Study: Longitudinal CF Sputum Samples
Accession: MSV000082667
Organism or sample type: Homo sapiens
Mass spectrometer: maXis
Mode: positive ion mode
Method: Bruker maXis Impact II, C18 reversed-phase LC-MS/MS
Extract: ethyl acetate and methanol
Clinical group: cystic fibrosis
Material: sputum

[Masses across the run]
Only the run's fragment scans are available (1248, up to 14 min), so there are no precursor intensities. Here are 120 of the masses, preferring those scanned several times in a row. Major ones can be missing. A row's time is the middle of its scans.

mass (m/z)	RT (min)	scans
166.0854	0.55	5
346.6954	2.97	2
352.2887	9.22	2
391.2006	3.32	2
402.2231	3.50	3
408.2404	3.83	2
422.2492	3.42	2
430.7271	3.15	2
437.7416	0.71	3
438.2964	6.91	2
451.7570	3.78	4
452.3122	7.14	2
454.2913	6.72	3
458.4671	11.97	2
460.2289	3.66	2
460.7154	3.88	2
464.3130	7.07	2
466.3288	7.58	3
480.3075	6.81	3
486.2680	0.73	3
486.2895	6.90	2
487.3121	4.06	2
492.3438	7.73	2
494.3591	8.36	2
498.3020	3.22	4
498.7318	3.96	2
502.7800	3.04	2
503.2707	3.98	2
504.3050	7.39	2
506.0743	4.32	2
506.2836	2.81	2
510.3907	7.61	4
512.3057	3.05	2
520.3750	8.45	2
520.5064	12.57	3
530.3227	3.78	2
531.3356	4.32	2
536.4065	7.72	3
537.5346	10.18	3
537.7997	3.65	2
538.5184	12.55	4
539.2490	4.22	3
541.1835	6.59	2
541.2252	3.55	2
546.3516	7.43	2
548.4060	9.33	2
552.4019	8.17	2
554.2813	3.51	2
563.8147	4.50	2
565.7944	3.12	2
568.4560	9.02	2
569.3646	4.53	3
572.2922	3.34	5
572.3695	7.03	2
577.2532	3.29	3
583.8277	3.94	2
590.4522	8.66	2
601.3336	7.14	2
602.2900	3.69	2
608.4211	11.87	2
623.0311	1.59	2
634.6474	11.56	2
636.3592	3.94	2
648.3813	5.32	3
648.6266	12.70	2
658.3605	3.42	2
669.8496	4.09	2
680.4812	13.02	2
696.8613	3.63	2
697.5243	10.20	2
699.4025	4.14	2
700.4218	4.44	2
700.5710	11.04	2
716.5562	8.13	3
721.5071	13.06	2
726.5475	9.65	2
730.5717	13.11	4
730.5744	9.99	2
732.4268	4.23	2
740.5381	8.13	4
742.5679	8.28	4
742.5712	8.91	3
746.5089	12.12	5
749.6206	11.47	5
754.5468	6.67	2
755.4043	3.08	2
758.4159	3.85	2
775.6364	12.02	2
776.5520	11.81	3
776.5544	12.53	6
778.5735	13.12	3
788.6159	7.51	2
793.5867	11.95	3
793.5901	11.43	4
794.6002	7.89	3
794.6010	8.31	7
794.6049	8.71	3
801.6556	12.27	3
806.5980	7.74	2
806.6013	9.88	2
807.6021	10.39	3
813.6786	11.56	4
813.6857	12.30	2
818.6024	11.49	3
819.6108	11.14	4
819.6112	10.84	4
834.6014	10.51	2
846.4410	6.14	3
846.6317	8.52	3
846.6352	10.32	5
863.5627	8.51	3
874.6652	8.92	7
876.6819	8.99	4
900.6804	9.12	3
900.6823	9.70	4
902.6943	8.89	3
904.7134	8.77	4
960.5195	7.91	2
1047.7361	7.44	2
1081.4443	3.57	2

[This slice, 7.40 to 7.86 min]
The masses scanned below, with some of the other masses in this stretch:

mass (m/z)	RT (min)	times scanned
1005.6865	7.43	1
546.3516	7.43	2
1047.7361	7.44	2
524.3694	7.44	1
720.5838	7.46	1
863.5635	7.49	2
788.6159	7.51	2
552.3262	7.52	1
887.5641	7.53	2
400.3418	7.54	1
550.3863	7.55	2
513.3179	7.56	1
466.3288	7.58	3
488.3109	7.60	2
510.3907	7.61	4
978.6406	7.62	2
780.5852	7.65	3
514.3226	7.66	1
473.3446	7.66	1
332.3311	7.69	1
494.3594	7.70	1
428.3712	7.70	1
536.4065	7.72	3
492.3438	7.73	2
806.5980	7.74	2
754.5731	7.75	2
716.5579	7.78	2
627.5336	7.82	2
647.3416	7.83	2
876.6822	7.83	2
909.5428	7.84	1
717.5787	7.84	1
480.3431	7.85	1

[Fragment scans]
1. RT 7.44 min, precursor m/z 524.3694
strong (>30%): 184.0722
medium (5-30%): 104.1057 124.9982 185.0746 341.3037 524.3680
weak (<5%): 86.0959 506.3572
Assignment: lysophosphatidylcholine; LPC 18:0; C26H54NO7P; [M+H]+. The spectrum gives chain length, not branching or attachment site.
Annotated peaks:
- 104.1057 = C5H14NO+
- 124.9982 = C2H6O4P+
- 341.3037 = C21H41O3+
- 524.3680 = C26H55NO7P+ precursor

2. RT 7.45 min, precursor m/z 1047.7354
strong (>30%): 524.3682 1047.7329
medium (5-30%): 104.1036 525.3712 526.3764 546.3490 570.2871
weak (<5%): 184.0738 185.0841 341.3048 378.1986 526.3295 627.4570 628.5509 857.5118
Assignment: Elutes with scan 1, and the two masses fit one molecule, C26H54NO7P, as [M+H]+ there and [2M+H]+ here. That would make the ion C52H109N2O14P2+.

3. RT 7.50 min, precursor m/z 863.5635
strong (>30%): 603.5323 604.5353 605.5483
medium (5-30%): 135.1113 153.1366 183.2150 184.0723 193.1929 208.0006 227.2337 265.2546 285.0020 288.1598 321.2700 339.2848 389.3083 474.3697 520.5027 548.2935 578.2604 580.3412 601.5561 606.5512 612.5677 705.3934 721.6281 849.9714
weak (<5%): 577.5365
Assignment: Likely formula C45H83O13P ([M+H]+, ion C45H84O13P+). (p = 0.83). Likely class: Glycerophospholipids.
Annotated peaks:
- 193.1929 = C14H25+
- 227.2337 = C15H31O+
- 339.2848 = C21H39O3+
- 601.5561 = C40H73O3+
- 603.5323 = C39H71O4+
- 604.5353 = C39H72O4+•
- 605.5483 = C39H73O4+
- 705.3934 = C35H62O12P+

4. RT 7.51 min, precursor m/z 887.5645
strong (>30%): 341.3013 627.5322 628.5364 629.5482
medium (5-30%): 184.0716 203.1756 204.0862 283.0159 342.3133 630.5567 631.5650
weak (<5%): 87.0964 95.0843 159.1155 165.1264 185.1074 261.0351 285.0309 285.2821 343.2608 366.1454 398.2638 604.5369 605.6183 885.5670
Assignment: A weak lead: PI 38:4, C47H83O13P, [M+H]+. (p = 0.52).
Annotated peaks:
- 261.0351 = C6H14O9P+
- 341.3013 = C21H41O3+
- 343.2608 = C23H35O2+
- 627.5322 = C41H71O4+
- 629.5482 = C41H73O4+
- 630.5567 = C41H74O4+•
- 631.5650 = C41H75O4+

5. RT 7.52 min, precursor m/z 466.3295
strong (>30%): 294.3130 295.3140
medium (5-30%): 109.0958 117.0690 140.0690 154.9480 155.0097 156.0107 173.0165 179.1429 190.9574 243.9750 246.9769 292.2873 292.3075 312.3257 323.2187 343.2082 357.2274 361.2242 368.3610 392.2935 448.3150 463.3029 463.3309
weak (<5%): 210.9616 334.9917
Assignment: Probably LPE O-18:1, C23H48NO6P, as [M+H]+. (p = 0.75).
Annotated peaks:
- 117.0690 = C9H9+
- 140.0690 = C7H10NO2+
- 155.0097 = C3H8O5P+
- 179.1429 = C12H19O+
- 294.3130 = C20H40N+
- 312.3257 = C20H42NO+
- 448.3150 = C23H47NO5P+ (H2O lost)

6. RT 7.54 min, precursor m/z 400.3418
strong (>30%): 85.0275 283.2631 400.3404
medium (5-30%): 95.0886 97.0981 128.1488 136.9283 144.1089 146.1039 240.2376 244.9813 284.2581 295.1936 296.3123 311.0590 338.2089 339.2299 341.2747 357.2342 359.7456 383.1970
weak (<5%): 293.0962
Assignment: Ion formula C23H46NO4+; adduct and structure open. (p = 0.99). Likely class: Fatty Acyls.
Annotated peaks:
- 85.0275 = C4H5O2+
- 283.2631 = C18H35O2+
- 284.2581 = C17H34NO2+
- 400.3404 = C23H46NO4+ precursor

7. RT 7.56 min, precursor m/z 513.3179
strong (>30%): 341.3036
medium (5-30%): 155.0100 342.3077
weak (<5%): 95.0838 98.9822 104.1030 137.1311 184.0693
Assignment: [M+H]+ of LPG 18:0, C24H49O9P. (p = 0.94).
Annotated peaks:
- 155.0100 = C3H8O5P+
- 341.3036 = C21H41O3+

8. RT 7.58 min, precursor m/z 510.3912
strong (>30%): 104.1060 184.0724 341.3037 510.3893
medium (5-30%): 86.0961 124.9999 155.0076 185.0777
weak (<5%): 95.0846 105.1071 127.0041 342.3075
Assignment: Probably LPC O-18:0, C26H56NO6P, as [M+H]+. (p = 0.74).
Annotated peaks:
- 86.0961 = C5H12N+
- 95.0846 = C7H11+
- 104.1060 = C5H14NO+
- 124.9999 = C2H6O4P+
- 341.3037 = C21H41O3+
- 510.3893 = C26H57NO6P+ precursor

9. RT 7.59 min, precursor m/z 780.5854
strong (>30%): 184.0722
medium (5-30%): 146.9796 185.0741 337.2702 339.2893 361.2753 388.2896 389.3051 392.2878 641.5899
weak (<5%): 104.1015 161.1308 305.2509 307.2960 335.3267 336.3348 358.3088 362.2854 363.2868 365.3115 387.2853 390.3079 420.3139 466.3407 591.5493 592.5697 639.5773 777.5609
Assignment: Best ion formula, uncertain: C45H83NO7P+.
Annotated peaks:
- 335.3267 = C23H43O+
- 337.2702 = C21H37O3+
- 358.3088 = C24H40NO+
- 361.2753 = C26H35N+•
- 387.2853 = C25H39O3+
- 392.2878 = C20H43NO4P+
- 466.3407 = C27H49NO3P+
- 591.5493 = C42H71O+

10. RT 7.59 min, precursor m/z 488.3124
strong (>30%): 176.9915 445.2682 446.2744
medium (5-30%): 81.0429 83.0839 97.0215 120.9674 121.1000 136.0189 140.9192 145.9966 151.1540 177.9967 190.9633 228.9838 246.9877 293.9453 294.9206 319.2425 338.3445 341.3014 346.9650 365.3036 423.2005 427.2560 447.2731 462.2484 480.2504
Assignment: Elutes with scan 5, and the two masses fit one molecule, C23H48NO6P, as [M+H]+ there and [M+Na]+ here. A weak lead: LPE O-18:1, C23H48NO6P, [M+Na]+. (p = 0.58).
Annotated peaks:
- 83.0839 = C6H11+
- 120.9674 = C2H2O4P+
- 121.1000 = C9H13+
- 145.9966 = C2H6NNaO3P+
- 176.9915 = C3H7NaO5P+
- 341.3014 = C21H41O3+
- 427.2560 = C21H41NaO5P+ (C2H7NO lost)
- 445.2682 = C21H43NaO6P+ (C2H5N lost)

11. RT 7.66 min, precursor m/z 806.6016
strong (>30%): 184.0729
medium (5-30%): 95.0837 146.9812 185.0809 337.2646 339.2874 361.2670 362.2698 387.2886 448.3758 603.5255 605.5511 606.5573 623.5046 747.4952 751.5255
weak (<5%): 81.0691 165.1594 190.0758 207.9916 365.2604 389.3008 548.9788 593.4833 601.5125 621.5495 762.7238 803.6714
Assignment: Best ion formula, uncertain: C47H85NO7P+.
Annotated peaks:
- 81.0691 = C6H9+
- 185.0809 = C9H13O4+
- 339.2874 = C21H39O3+
- 387.2886 = C25H39O3+
- 448.3758 = C28H50NO3+
- 593.4833 = C33H70O6P+
- 601.5125 = C39H69O4+

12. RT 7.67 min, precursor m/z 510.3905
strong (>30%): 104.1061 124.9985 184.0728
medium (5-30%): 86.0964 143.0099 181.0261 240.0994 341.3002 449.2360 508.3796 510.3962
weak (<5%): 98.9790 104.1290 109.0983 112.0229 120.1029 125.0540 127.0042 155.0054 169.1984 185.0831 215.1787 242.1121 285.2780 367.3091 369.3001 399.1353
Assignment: A weak lead: LPC O-18:0, C26H56NO6P, [M+H]+. (p = 0.52).
Annotated peaks:
- 86.0964 = C5H12N+
- 104.1061 = C5H14NO+
- 124.9985 = C2H6O4P+
- 143.0099 = C2H8O5P+
- 215.1787 = C16H23+
- 242.1121 = C8H21NO5P+

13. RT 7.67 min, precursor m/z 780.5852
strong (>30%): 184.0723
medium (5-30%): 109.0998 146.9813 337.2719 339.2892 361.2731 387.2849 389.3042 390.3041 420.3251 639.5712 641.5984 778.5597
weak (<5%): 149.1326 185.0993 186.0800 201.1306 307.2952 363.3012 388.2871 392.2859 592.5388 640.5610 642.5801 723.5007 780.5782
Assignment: Best ion formula, uncertain: C45H83NO7P+. (p = 0.89). Likely class: Glycerophospholipids.
Annotated peaks:
- 109.0998 = C8H13+
- 149.1326 = C11H17+
- 337.2719 = C21H37O3+
- 361.2731 = C23H37O3+
- 387.2849 = C25H39O3+
- 389.3042 = C25H41O3+
- 420.3251 = C29H42NO+
- 639.5712 = C43H75O3+
- 780.5782 = C45H83NO7P+ precursor

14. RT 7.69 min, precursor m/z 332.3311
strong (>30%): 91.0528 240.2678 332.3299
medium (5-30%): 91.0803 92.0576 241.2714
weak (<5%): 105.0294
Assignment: Ion formula C23H42N+; adduct and structure open. (p = 0.98). Likely class: Benzene and substituted derivatives. A better scan would help confirm this.
Annotated peaks:
- 91.0528 = C7H7+
- 240.2678 = C16H34N+ (C7H8 lost)
- 332.3299 = C23H42N+ precursor

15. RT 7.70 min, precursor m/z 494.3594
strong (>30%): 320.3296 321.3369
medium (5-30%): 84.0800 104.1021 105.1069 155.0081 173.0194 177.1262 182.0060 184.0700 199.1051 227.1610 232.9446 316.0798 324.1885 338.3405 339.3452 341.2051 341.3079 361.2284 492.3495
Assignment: Probably LPE O-20:1, C25H52NO6P, as [M+H]+. (p = 0.78).
Annotated peaks:
- 84.0800 = C5H10N+
- 173.0194 = C3H10O6P+
- 177.1262 = C12H17O+
- 227.1610 = C13H23O3+
- 320.3296 = C22H42N+
- 338.3405 = C22H44NO+
- 341.2051 = C15H34O6P+
- 341.3079 = C24H39N+•

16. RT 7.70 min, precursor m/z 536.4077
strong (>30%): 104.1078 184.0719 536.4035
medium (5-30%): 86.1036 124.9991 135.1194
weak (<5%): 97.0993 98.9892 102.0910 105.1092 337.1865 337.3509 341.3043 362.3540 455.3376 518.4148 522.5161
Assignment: Likely formula C28H58NO6P ([M+H]+, ion C28H59NO6P+). (p = 0.91). Likely class: Glycerophospholipids. A better scan would help confirm this.
Annotated peaks:
- 102.0910 = C5H12NO+
- 124.9991 = C2H6O4P+
- 341.3043 = C21H41O3+
- 536.4035 = C28H59NO6P+ precursor

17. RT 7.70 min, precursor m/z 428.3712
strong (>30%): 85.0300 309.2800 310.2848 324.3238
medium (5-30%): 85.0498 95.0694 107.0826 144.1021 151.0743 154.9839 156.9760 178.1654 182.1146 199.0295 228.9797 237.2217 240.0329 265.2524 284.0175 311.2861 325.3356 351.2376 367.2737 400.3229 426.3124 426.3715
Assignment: Ion formula C25H50NO4+; adduct and structure open.

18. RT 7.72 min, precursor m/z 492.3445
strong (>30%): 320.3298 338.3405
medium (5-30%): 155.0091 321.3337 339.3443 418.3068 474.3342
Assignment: Probably LPE O-20:2, C25H50NO6P, as [M+H]+. (p = 0.88).
Annotated peaks:
- 155.0091 = C3H8O5P+
- 320.3298 = C22H42N+
- 338.3405 = C22H44NO+
- 418.3068 = C22H45NO4P+ (C3H6O2 lost)
- 474.3342 = C25H49NO5P+ (H2O lost)

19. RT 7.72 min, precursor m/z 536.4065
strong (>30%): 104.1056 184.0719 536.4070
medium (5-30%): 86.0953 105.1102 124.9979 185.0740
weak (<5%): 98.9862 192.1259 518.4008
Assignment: A weak lead: LPC O-20:1, C28H58NO6P, [M+H]+. (p = 0.55).
Annotated peaks:
- 86.0953 = C5H12N+
- 104.1056 = C5H14NO+
- 124.9979 = C2H6O4P+
- 536.4070 = C28H59NO6P+ precursor

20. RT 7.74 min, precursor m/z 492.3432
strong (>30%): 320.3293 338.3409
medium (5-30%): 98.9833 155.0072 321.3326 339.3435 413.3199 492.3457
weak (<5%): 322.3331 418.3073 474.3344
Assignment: Probably LPE O-20:2, C25H50NO6P, as [M+H]+. (p = 0.88).
Annotated peaks:
- 98.9833 = H4O4P+
- 320.3293 = C22H42N+
- 338.3409 = C22H44NO+
- 418.3073 = C22H45NO4P+ (C3H6O2 lost)
- 492.3457 = C25H51NO6P+ precursor

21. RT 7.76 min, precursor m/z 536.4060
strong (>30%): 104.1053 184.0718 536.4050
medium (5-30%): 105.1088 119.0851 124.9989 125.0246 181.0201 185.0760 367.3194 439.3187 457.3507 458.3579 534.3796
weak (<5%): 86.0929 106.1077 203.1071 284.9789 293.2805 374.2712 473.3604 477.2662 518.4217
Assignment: A weak lead: LPC O-20:1, C28H58NO6P, [M+H]+. (p = 0.52).
Annotated peaks:
- 104.1053 = C5H14NO+
- 119.0851 = C9H11+
- 124.9989 = C2H6O4P+
- 367.3194 = C23H43O3+
- 536.4050 = C28H59NO6P+ precursor

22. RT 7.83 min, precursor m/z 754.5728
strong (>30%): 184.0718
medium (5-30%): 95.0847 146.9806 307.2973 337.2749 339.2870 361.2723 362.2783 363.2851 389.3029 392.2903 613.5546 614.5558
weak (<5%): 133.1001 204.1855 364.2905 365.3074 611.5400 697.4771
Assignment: Best ion formula, uncertain: C43H81NO7P+. (p = 0.72). Likely class: Glycerophospholipids.
Annotated peaks:
- 95.0847 = C7H11+
- 133.1001 = C10H13+
- 307.2973 = C21H39O+
- 337.2749 = C24H35N+•
- 339.2870 = C21H39O3+
- 361.2723 = C23H37O3+
- 363.2851 = C23H39O3+
- 389.3029 = C25H41O3+
- 611.5400 = C41H71O3+
- 613.5546 = C41H73O3+
- 614.5558 = C37H77NO3P+

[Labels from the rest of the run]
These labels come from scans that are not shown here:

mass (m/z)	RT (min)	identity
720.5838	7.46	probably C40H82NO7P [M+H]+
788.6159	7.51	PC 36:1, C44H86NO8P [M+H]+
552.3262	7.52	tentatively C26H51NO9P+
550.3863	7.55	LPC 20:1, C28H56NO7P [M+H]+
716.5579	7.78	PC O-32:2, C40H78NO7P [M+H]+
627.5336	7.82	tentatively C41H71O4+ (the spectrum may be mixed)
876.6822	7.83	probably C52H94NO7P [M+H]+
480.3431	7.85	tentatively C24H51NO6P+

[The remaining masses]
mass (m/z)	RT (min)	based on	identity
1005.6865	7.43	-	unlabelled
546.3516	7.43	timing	probably [M+Na]+ of the molecule that gives 524.3694 (LPC 18:0)
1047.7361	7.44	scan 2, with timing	probably [2M+H]+ of the molecule that gives 524.3694 (LPC 18:0)
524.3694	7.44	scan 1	LPC 18:0, C26H54NO7P [M+H]+
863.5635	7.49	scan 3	probably C45H83O13P [M+H]+
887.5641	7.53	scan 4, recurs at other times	tentatively PI 38:4, C47H83O13P [M+H]+ (perhaps background, or a peak's tail)
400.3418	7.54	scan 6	C23H46NO4+
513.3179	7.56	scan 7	LPG 18:0, C24H49O9P [M+H]+
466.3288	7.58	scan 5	likely LPE O-18:1, C23H48NO6P [M+H]+
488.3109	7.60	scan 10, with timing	probably [M+Na]+ of the molecule that gives 466.3288 (likely LPE O-18:1)
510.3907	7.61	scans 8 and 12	likely LPC O-18:0, C26H56NO6P [M+H]+
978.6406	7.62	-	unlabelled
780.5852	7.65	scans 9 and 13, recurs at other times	tentatively C45H83NO7P+ (perhaps background, or a peak's tail)
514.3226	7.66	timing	probably [M+Na]+ of the molecule that gives 492.3438 (likely LPE O-20:2)
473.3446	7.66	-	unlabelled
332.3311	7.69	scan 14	probably C23H42N+
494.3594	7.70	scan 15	likely LPE O-20:1, C25H52NO6P [M+H]+
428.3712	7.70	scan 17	probably C25H50NO4+
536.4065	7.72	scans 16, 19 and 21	tentatively LPC O-20:1, C28H58NO6P [M+H]+
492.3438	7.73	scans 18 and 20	likely LPE O-20:2, C25H50NO6P [M+H]+
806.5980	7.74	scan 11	tentatively C47H85NO7P+
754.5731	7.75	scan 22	tentatively C43H81NO7P+
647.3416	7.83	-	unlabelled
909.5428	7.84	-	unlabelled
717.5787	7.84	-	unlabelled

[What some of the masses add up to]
- At 7.44 min, 3 masses probably come from one molecule, LPC 18:0 (C26H54NO7P): 524.3694 [M+H]+, 546.3516 [M+Na]+ and 1047.7361 [2M+H]+.
- At 7.58 min, 2 masses probably come from one molecule, likely LPE O-18:1 (C23H48NO6P): 466.3288 [M+H]+ and 488.3109 [M+Na]+.
- At 7.73 min, 2 masses probably come from one molecule, likely LPE O-20:2 (C25H50NO6P): 492.3438 [M+H]+ and 514.3226 [M+Na]+.